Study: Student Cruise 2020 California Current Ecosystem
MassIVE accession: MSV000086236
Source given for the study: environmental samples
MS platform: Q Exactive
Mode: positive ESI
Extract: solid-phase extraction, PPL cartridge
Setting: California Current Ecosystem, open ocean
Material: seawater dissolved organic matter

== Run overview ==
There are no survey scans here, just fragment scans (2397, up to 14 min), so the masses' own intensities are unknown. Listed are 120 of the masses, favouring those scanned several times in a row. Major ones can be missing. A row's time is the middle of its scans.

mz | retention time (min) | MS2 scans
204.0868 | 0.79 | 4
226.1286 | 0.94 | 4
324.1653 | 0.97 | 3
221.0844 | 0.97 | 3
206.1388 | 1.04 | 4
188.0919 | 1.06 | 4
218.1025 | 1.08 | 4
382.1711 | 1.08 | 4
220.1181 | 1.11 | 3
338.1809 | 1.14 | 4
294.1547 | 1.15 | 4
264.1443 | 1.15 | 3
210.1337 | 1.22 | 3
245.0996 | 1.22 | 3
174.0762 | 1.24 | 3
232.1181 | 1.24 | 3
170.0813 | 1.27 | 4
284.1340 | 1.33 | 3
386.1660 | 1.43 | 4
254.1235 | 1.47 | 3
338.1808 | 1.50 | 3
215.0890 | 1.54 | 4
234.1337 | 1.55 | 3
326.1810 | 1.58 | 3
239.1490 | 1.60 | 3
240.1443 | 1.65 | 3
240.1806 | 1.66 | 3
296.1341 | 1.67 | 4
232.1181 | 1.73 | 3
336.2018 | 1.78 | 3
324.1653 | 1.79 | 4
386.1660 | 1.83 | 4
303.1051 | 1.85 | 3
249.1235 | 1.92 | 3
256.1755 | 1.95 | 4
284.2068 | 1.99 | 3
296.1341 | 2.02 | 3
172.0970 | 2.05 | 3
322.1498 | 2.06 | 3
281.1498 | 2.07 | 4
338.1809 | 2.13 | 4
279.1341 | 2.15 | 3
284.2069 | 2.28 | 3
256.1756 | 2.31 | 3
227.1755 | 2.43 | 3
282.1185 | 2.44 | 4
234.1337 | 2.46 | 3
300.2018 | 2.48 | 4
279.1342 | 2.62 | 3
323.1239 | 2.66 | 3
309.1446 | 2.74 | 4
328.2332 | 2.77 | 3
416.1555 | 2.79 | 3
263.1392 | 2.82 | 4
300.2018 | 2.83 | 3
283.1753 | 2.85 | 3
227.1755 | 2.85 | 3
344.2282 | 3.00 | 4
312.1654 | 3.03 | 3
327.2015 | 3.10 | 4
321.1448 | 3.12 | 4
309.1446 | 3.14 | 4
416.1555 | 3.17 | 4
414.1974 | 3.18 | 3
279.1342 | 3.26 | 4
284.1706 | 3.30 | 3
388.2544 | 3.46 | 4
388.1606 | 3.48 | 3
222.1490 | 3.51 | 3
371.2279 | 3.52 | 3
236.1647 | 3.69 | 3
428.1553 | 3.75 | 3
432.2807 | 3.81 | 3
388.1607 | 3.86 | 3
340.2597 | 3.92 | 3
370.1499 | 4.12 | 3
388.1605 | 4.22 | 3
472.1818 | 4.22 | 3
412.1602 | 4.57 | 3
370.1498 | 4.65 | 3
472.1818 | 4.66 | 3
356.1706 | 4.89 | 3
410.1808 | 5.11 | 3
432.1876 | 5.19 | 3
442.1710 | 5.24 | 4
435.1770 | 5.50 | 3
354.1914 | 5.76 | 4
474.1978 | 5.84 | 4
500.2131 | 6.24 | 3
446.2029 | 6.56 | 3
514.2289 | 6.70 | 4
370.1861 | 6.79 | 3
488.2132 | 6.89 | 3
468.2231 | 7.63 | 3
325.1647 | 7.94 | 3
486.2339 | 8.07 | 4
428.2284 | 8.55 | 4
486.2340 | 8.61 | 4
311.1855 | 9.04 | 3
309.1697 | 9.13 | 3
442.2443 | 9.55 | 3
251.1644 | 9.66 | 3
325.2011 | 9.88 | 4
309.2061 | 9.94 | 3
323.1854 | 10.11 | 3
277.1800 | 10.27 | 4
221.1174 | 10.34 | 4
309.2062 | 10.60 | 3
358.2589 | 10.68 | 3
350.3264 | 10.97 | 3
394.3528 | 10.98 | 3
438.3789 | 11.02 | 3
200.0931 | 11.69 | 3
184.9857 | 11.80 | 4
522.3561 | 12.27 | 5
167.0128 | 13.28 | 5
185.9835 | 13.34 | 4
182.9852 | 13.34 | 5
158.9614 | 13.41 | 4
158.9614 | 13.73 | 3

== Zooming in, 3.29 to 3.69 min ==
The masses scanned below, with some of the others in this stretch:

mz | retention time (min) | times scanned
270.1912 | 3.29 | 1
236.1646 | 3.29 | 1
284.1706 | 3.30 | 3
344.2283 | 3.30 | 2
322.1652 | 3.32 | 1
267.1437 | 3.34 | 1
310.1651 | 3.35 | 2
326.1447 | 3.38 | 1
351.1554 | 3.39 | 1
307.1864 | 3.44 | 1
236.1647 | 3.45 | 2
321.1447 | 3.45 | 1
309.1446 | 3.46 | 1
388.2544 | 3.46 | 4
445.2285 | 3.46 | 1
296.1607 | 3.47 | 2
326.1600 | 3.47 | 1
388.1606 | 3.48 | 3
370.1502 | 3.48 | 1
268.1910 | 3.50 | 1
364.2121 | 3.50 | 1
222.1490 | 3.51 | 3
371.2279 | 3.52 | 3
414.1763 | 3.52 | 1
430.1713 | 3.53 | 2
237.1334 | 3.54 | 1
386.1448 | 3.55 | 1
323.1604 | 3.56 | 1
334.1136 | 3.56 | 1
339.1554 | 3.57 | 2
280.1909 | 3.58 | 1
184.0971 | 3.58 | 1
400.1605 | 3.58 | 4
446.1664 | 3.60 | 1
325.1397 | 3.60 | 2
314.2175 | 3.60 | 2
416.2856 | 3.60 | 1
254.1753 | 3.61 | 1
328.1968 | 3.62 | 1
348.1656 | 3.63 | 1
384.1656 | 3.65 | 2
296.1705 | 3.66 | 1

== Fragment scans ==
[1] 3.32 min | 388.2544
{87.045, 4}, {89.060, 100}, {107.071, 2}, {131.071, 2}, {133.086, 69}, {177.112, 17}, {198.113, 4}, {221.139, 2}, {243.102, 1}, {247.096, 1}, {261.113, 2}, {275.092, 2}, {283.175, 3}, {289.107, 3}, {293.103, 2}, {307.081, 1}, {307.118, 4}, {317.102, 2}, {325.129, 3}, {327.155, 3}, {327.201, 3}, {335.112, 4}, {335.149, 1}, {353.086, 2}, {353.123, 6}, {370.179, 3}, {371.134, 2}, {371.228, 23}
[M+NH4]+ of C16H34O9, probably Octaethylene glycol, OCCOCCOCCOCCOCCOCCOCCOCCO. Estimated probability 0.88. Class: Organooxygen compounds.
Possible structures for C16H34O9 [M+NH4]+ (probability): 0.88 Octaethylene glycol, OCCOCCOCCOCCOCCOCCOCCOCCO | 0.12 other
Peak formulas, by exact mass: 371.228 = C16H35O9+ loss of NH3 | 198.113 = C10H16NO3+ | 177.112 = C8H17O4+ from *CCOCCOCCOCCO | 133.086 = C6H13O3+ from *CCOCCOCCO | 89.060 = C4H9O2+ from *CCOCCO

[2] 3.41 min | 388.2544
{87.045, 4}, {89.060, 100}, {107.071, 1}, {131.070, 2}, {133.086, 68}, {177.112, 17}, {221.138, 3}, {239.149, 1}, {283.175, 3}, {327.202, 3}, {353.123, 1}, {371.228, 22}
Best structure, with high confidence: Octaethylene glycol, OCCOCCOCCOCCOCCOCCOCCOCCO (C16H34O9, [M+NH4]+). Estimated probability 0.91. Class: Organooxygen compounds.
Possible structures for C16H34O9 [M+NH4]+ (probability): 0.91 Octaethylene glycol, OCCOCCOCCOCCOCCOCCOCCOCCO | 0.09 other
Peak formulas, by exact mass: 371.228 = C16H35O9+ loss of NH3 | 177.112 = C8H17O4+ from *CCOCCOCCOCCO | 133.086 = C6H13O3+ from *CCOCCOCCO | 89.060 = C4H9O2+ from *CCOCCO | 87.045 = C4H7O2+

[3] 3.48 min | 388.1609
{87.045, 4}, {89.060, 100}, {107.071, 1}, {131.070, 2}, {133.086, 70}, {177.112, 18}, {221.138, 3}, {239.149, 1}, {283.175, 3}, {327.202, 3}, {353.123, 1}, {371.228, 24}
Likely formula C17H22O9 ([M+NH4]+, ion C17H26NO9+). Estimated probability 0.87.
Peak formulas, by exact mass: 177.112 = C8H17O4+ | 133.086 = C6H13O3+ | 89.060 = C4H9O2+ | 87.045 = C4H7O2+

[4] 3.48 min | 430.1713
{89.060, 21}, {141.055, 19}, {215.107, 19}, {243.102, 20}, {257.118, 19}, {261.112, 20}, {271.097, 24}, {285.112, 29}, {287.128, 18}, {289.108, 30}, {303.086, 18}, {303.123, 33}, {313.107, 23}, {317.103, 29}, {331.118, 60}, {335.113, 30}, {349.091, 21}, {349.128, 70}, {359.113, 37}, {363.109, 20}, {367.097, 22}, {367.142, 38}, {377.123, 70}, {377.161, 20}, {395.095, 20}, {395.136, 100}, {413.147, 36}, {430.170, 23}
Likely formula C19H24O10 ([M+NH4]+, ion C19H28NO10+). Estimated probability 0.96.
Peak formulas, by exact mass: 430.170 = precursor | 395.136 = C19H23O9+ loss of H2O + NH3 | 377.123 = C19H21O8+ loss of 2 H2O + NH3 | 363.109 = C18H19O8+ | 359.113 = C19H19O7+ | 349.128 = C18H21O7+ | 335.113 = C17H19O7+ | 331.118 = C18H19O6+ | 317.103 = C17H17O6+ | 303.123 = C17H19O5+ | 289.108 = C16H17O5+ | 287.128 = C17H19O4+ | 285.112 = C17H17O4+ | 271.097 = C16H15O4+ | 261.112 = C15H17O4+ | 257.118 = C16H17O3+ | 215.107 = C14H15O2+ | 141.055 = C7H9O3+ | 89.060 = C4H9O2+

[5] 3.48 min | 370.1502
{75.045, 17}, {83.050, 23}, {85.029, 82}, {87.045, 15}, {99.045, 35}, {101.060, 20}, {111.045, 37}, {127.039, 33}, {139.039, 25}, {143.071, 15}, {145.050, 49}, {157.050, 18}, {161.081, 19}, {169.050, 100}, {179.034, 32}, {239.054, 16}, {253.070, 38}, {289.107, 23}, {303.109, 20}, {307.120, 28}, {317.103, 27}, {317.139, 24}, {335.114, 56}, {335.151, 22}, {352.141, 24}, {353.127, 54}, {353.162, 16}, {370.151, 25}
Tentative composition C17H24NO8+. Estimated probability 0.84.
Peak formulas, by exact mass: 370.151 = precursor | 352.141 = C17H22NO7+ loss of H2O | 335.114 = C17H19O7+ loss of H2O + NH3 | 317.103 = C17H17O6+ loss of 2 H2O + NH3 | 303.109 = C13H19O8+ loss of C4H5N | 289.107 = C16H17O5+ | 179.034 = C9H7O4+ | 169.050 = C8H9O4+ | 161.081 = C7H13O4+ | 157.050 = C7H9O4+ | 145.050 = C6H9O4+ | 143.071 = C7H11O3+ | 139.039 = C7H7O3+ | 127.039 = C6H7O3+ | 111.045 = C6H7O2+ | 101.060 = C5H9O2+ | 99.045 = C5H7O2+ | 87.045 = C4H7O2+ | 85.029 = C4H5O2+ | 83.050 = C5H7O+ | 75.045 = C3H7O2+

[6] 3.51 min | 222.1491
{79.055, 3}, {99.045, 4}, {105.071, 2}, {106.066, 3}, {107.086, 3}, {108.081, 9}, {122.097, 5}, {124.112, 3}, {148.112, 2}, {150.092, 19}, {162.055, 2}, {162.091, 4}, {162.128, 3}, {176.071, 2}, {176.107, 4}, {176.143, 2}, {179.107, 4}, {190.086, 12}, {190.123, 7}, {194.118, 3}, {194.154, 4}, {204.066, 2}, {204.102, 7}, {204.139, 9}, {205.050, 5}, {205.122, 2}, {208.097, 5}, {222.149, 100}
Composition C13H20NO2+; not identified further. Estimated probability 1.00.
Peak formulas, by exact mass: 222.149 = precursor | 205.122 = C13H17O2+ loss of NH3 | 204.139 = C13H18NO+ loss of H2O | 194.154 = C12H20NO+ loss of CO | 194.118 = C11H16NO2+ loss of C2H4 | 190.123 = C12H16NO+ loss of CH4O | 179.107 = C11H15O2+ loss of C2H5N | 176.143 = C12H18N+ loss of CH2O2 | 176.107 = C11H14NO+ loss of C2H6O | 162.128 = C11H16N+ loss of C2H4O2 | 162.091 = C10H12NO+ loss of C3H8O | 150.092 = C9H12NO+ loss of C4H8O | 148.112 = C10H14N+ loss of C3H6O2 | 124.112 = C8H14N+ loss of C5H6O2 | 122.097 = C8H12N+ | 108.081 = C7H10N+ | 107.086 = C8H11+ | 106.066 = C7H8N+ | 105.071 = C8H9+ | 99.045 = C5H7O2+ | 79.055 = C6H7+

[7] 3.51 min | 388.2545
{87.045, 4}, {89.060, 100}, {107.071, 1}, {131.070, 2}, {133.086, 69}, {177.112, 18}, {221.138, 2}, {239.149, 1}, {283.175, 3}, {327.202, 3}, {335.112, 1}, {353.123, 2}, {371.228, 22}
Best structure, with high confidence: Octaethylene glycol, OCCOCCOCCOCCOCCOCCOCCOCCO (C16H34O9, [M+NH4]+). Estimated probability 0.91. Class: Organooxygen compounds.
Possible structures for C16H34O9 [M+NH4]+ (probability): 0.91 Octaethylene glycol, OCCOCCOCCOCCOCCOCCOCCOCCO | 0.09 other
Peak formulas, by exact mass: 371.228 = C16H35O9+ loss of NH3 | 177.112 = C8H17O4+ from *CCOCCOCCOCCO | 133.086 = C6H13O3+ from *CCOCCOCCO | 89.060 = C4H9O2+ from *CCOCCO

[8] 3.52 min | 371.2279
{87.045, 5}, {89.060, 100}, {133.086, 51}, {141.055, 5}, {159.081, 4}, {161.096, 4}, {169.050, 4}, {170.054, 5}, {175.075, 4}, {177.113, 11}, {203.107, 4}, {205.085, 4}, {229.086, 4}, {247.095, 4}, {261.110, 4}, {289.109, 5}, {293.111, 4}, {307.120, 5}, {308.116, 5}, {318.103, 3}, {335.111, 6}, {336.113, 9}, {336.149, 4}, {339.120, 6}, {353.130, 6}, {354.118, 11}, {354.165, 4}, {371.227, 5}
Elutes with scan 1, and the two masses fit one molecule, C16H34O9, as [M+NH4]+ there and [M+H]+ here. [M+H]+ of C16H34O9; best candidate, uncertain: Octaethylene glycol, OCCOCCOCCOCCOCCOCCOCCOCCO. Estimated probability 0.64.
Possible structures for C16H34O9 [M+H]+ (probability): 0.64 Octaethylene glycol, OCCOCCOCCOCCOCCOCCOCCOCCO | 0.36 other
Peak formulas, by exact mass: 371.227 = precursor | 177.113 = C8H17O4+ | 161.096 = C11H13O+ | 159.081 = C11H11O+ | 141.055 = C7H9O3+ | 133.086 = C6H13O3+ | 89.060 = C4H9O2+ | 87.045 = C4H7O2+

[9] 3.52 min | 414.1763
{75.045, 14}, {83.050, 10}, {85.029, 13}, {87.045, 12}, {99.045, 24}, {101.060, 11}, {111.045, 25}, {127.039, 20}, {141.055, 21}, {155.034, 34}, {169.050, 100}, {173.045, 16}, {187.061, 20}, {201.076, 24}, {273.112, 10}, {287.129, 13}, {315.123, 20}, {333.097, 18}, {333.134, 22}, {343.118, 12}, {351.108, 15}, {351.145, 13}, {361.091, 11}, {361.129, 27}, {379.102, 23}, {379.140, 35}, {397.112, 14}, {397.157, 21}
Likely formula C19H24O9 ([M+NH4]+, ion C19H28NO9+). Estimated probability 0.99.
Peak formulas, by exact mass: 379.140 = C19H23O8+ loss of H2O + NH3 | 361.129 = C19H21O7+ loss of 2 H2O + NH3 | 351.145 = C18H23O7+ loss of CH5NO2 | 351.108 = C17H19O8+ | 343.118 = C19H19O6+ | 333.134 = C18H21O6+ | 333.097 = C17H17O7+ | 315.123 = C18H19O5+ | 287.129 = C17H19O4+ | 273.112 = C16H17O4+ | 201.076 = C9H13O5+ | 187.061 = C8H11O5+ | 173.045 = C7H9O5+ | 169.050 = C8H9O4+ | 155.034 = C7H7O4+ | 141.055 = C7H9O3+ | 127.039 = C6H7O3+ | 111.045 = C6H7O2+ | 101.060 = C5H9O2+ | 99.045 = C5H7O2+ | 87.045 = C4H7O2+ | 85.029 = C4H5O2+ | 83.050 = C5H7O+ | 75.045 = C3H7O2+

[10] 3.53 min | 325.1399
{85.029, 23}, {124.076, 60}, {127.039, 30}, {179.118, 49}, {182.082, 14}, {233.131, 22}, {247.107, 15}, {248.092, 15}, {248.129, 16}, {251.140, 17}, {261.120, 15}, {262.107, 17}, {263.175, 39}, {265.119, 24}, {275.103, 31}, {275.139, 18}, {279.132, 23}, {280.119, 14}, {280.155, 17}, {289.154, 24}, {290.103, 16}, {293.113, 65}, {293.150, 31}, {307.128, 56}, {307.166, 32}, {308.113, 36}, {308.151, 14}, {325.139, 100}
Composition C15H21N2O6+; not identified further. This scan alone may not settle the call. Estimated probability 0.92.
Peak formulas, by exact mass: 325.139 = precursor | 308.113 = C15H18NO6+ loss of NH3 | 293.113 = C14H17N2O5+ loss of CH4O | 290.103 = C15H16NO5+ loss of H2O + NH3 | 280.119 = C14H18NO5+ loss of CH3NO | 275.103 = C14H15N2O4+ | 265.119 = C13H17N2O4+ loss of C2H4O2 | 262.107 = C14H16NO4+ loss of CH5NO2 | 251.140 = C13H19N2O3+ loss of C2H2O3 | 248.129 = C14H18NO3+ loss of CH3NO3 | 248.092 = C13H14NO4+ loss of C2H7NO2 | 182.082 = C9H12NO3+ | 179.118 = C10H15N2O+ | 127.039 = C6H7O3+ | 124.076 = C7H10NO+ | 85.029 = C4H5O2+

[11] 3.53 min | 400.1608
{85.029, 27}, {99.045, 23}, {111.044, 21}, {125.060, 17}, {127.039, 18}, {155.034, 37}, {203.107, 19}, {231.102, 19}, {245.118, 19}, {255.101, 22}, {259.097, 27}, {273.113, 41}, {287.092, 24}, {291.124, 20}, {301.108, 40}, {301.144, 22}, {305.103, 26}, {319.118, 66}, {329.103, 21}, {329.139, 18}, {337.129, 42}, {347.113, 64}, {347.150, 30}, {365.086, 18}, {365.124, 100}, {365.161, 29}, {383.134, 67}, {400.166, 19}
Likely formula C18H22O9 ([M+NH4]+, ion C18H26NO9+). Estimated probability 0.96.
Peak formulas, by exact mass: 400.166 = precursor | 383.134 = C18H23O9+ loss of NH3 | 365.124 = C18H21O8+ loss of H2O + NH3 | 347.113 = C18H19O7+ loss of 2 H2O + NH3 | 337.129 = C17H21O7+ loss of CH5NO2 | 329.103 = C18H17O6+ | 319.118 = C17H19O6+ | 305.103 = C16H17O6+ | 301.108 = C17H17O5+ | 291.124 = C16H19O5+ | 287.092 = C16H15O5+ | 273.113 = C16H17O4+ | 259.097 = C15H15O4+ | 245.118 = C15H17O3+ | 231.102 = C14H15O3+ | 203.107 = C13H15O2+ | 155.034 = C7H7O4+ | 127.039 = C6H7O3+ | 125.060 = C7H9O2+ | 111.044 = C6H7O2+ | 99.045 = C5H7O2+ | 85.029 = C4H5O2+

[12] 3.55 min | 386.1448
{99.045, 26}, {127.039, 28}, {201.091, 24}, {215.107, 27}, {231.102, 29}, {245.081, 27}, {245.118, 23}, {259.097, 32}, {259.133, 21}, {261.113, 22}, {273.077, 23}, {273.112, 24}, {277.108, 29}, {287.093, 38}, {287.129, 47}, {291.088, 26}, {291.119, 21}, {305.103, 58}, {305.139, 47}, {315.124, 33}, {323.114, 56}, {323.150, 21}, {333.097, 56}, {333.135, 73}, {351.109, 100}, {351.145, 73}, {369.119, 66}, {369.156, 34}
Likely formula C17H20O9 ([M+NH4]+, ion C17H24NO9+). Estimated probability 0.91.
Peak formulas, by exact mass: 369.119 = C17H21O9+ loss of NH3 | 351.109 = C17H19O8+ loss of H2O + NH3 | 333.097 = C17H17O7+ loss of 2 H2O + NH3 | 323.114 = C16H19O7+ loss of CH5NO2 | 305.103 = C16H17O6+ | 291.088 = C15H15O6+ | 287.093 = C16H15O5+ | 277.108 = C15H17O5+ | 273.112 = C16H17O4+ | 273.077 = C15H13O5+ | 261.113 = C15H17O4+ | 259.133 = C16H19O3+ | 259.097 = C15H15O4+ | 245.118 = C15H17O3+ | 245.081 = C14H13O4+ | 231.102 = C14H15O3+ | 215.107 = C14H15O2+ | 201.091 = C13H13O2+ | 127.039 = C6H7O3+ | 99.045 = C5H7O2+

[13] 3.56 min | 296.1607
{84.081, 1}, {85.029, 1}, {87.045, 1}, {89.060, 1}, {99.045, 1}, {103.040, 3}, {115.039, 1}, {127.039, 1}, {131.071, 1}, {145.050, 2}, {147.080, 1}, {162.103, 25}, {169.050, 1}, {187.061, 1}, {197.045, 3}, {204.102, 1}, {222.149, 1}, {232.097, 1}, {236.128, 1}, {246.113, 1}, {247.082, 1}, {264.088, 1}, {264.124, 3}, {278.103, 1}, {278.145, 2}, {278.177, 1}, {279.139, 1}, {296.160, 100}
Tentative formulas, best first: C14H22N3O4+ 0.57. Top candidate: [M+H]+ of C14H21N3O4. If C14H22N3O4+: fragment formulas: 232.097 C13H14NO3+, 222.149 C13H20NO2+, 169.050 C8H9O4+, 162.103 C9H12N3+, 145.050 C6H9O4+, 127.039 C6H7O3+, 103.040 C4H7O3+, 87.045 C4H7O2+, 85.029 C4H5O2+.

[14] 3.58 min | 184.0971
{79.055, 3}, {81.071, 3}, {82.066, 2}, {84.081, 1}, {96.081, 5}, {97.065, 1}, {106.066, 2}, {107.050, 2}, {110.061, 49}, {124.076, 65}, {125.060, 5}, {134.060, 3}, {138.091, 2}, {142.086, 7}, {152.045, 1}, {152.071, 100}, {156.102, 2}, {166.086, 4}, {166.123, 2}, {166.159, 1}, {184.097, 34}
Likely formula C9H13NO3 ([M+H]+, ion C9H14NO3+). Estimated probability 0.82.
Peak formulas, by exact mass: 184.097 = precursor | 152.071 = C8H10NO2+ loss of CH4O | 142.086 = C7H12NO2+ loss of C2H2O | 125.060 = C7H9O2+ loss of C2H5NO | 124.076 = C7H10NO+ loss of C2H4O2 | 110.061 = C6H8NO+ loss of C3H6O2 | 96.081 = C6H10N+ loss of C3H4O3

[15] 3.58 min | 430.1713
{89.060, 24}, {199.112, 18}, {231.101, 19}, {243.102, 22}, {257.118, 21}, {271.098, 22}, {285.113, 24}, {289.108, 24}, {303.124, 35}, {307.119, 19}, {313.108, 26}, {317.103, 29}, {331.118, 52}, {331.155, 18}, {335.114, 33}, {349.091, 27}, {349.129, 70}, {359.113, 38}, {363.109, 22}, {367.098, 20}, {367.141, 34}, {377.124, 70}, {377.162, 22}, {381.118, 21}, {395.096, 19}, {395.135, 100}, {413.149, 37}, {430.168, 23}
Likely formula C19H24O10 ([M+NH4]+, ion C19H28NO10+). Estimated probability 0.94.
Peak formulas, by exact mass: 430.168 = precursor | 395.135 = C19H23O9+ loss of H2O + NH3 | 381.118 = C18H21O9+ | 377.124 = C19H21O8+ loss of 2 H2O + NH3 | 367.141 = C18H23O8+ loss of CH5NO2 | 363.109 = C18H19O8+ | 359.113 = C19H19O7+ | 349.129 = C18H21O7+ | 335.114 = C17H19O7+ | 331.118 = C18H19O6+ | 317.103 = C17H17O6+ | 313.108 = C18H17O5+ | 307.119 = C16H19O6+ | 303.124 = C17H19O5+ | 289.108 = C16H17O5+ | 285.113 = C17H17O4+ | 271.098 = C16H15O4+ | 257.118 = C16H17O3+ | 199.112 = C14H15O+ | 89.060 = C4H9O2+

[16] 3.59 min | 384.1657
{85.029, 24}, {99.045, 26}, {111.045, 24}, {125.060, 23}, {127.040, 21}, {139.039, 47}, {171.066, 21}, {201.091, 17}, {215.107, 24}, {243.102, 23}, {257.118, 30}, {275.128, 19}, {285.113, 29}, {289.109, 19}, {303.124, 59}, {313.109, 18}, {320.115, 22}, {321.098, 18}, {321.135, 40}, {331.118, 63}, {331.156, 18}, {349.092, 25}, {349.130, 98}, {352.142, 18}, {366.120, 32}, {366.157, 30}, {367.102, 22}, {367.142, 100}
Precursor loses H2O to 366.157, H2O + NH3 to 349.130. Small ions: 171.066 C8H11O4+, 139.039 C7H7O3+, 127.040 C6H7O3+, 125.060 C7H9O2+, 111.045 C6H7O2+, 99.045 C5H7O2+, 85.029 C4H5O2+.

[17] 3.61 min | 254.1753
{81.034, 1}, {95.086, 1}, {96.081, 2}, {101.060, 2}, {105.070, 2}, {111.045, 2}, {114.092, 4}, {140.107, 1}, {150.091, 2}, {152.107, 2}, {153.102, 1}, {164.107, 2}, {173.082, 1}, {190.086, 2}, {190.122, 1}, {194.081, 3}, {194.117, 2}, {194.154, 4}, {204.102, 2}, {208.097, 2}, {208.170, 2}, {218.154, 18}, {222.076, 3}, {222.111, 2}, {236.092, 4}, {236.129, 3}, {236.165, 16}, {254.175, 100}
Composition C14H24NO3+; not identified further. Estimated probability 0.99.
Peak formulas, by exact mass: 254.175 = precursor | 236.165 = C14H22NO2+ loss of H2O | 218.154 = C14H20NO+ loss of 2 H2O | 208.170 = C13H22NO+ loss of CH2O2 | 194.154 = C12H20NO+ loss of C2H4O2 | 190.122 = C12H16NO+ | 164.107 = C10H14NO+ loss of C4H10O2 | 152.107 = C9H14NO+ | 150.091 = C9H12NO+ | 140.107 = C8H14NO+ | 114.092 = C6H12NO+ | 111.045 = C6H7O2+ | 105.070 = C8H9+ | 101.060 = C5H9O2+ | 96.081 = C6H10N+ | 95.086 = C7H11+ | 81.034 = C5H5O+

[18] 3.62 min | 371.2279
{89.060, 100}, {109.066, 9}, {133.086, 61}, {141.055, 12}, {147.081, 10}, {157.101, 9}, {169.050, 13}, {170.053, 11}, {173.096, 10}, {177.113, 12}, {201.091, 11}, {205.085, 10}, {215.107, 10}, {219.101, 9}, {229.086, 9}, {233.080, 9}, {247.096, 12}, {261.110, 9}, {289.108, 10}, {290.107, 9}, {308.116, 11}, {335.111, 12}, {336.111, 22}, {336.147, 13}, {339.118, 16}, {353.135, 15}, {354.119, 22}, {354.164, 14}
This mass peaks at the same time as that of scan 1, and the two masses fit one molecule, C16H34O9, as [M+NH4]+ there and [M+H]+ here. [M+H]+ of C16H34O9; best candidate, uncertain: Octaethylene glycol, OCCOCCOCCOCCOCCOCCOCCOCCO. Estimated probability 0.61.
Possible structures for C16H34O9 [M+H]+ (probability): 0.61 Octaethylene glycol, OCCOCCOCCOCCOCCOCCOCCOCCO | 0.39 other
Peak formulas, by exact mass: 201.091 = C13H13O2+ | 177.113 = C8H17O4+ | 173.096 = C12H13O+ | 169.050 = C8H9O4+ | 157.101 = C12H13+ | 147.081 = C10H11O+ | 141.055 = C7H9O3+ | 133.086 = C6H13O3+ | 109.066 = C7H9O+ | 89.060 = C4H9O2+

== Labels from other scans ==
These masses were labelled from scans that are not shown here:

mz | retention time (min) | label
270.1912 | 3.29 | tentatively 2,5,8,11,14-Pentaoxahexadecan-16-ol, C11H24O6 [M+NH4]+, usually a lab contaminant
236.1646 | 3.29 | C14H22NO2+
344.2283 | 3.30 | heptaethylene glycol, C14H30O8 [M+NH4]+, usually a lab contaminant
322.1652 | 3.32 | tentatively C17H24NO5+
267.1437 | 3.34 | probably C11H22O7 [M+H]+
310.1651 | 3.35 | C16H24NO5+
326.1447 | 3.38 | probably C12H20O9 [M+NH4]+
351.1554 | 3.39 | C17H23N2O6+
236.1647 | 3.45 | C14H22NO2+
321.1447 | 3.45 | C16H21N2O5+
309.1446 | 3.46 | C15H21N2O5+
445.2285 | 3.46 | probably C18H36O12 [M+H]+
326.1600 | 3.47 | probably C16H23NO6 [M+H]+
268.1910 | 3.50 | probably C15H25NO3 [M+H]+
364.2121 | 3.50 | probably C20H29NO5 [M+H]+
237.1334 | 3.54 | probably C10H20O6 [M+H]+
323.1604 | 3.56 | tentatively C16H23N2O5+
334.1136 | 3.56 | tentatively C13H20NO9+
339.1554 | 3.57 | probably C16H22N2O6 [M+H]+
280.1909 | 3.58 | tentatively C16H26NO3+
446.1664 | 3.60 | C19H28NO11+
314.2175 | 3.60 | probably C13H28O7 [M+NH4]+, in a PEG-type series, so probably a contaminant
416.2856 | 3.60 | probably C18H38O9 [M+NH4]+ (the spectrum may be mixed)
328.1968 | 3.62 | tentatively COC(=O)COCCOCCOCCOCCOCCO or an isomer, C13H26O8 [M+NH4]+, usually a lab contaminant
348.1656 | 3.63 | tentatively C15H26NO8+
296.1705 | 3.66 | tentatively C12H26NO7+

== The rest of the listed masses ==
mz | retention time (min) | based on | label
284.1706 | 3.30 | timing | probably [M+NH4]+ of the molecule that gives 267.1437 (C11H22O7)
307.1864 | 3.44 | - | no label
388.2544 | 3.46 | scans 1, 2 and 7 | likely Octaethylene glycol, C16H34O9 [M+NH4]+, usually a lab contaminant
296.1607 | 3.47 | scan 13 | no label
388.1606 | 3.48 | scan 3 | probably C17H22O9 [M+NH4]+
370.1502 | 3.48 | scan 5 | tentatively C17H24NO8+
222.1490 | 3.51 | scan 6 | C13H20NO2+
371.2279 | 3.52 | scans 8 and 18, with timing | probably [M+H]+ of the molecule that gives 388.2544 (likely Octaethylene glycol), usually a lab contaminant
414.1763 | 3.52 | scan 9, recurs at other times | probably C19H24O9 [M+NH4]+ (perhaps background, or a peak's tail)
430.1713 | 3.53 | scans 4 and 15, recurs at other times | probably C19H24O10 [M+NH4]+ (perhaps background, or a peak's tail)
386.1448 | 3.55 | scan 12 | probably C17H20O9 [M+NH4]+
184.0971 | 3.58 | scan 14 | probably C9H13NO3 [M+H]+
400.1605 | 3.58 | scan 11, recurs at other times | probably C18H22O9 [M+NH4]+ (perhaps background, or a peak's tail)
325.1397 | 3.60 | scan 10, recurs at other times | probably C15H21N2O6+ (perhaps background, or a peak's tail)
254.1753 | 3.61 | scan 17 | C14H24NO3+
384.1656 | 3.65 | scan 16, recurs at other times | no label (perhaps background, or a peak's tail)

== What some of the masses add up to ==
- At 3.34 min, 2 masses probably come from one molecule, C11H22O7: 267.1437 [M+H]+ and 284.1706 [M+NH4]+.
- At 3.46 min, 2 masses probably come from one molecule, likely Octaethylene glycol (C16H34O9), usually a lab contaminant: 388.2544 [M+NH4]+ and 371.2279 [M+H]+.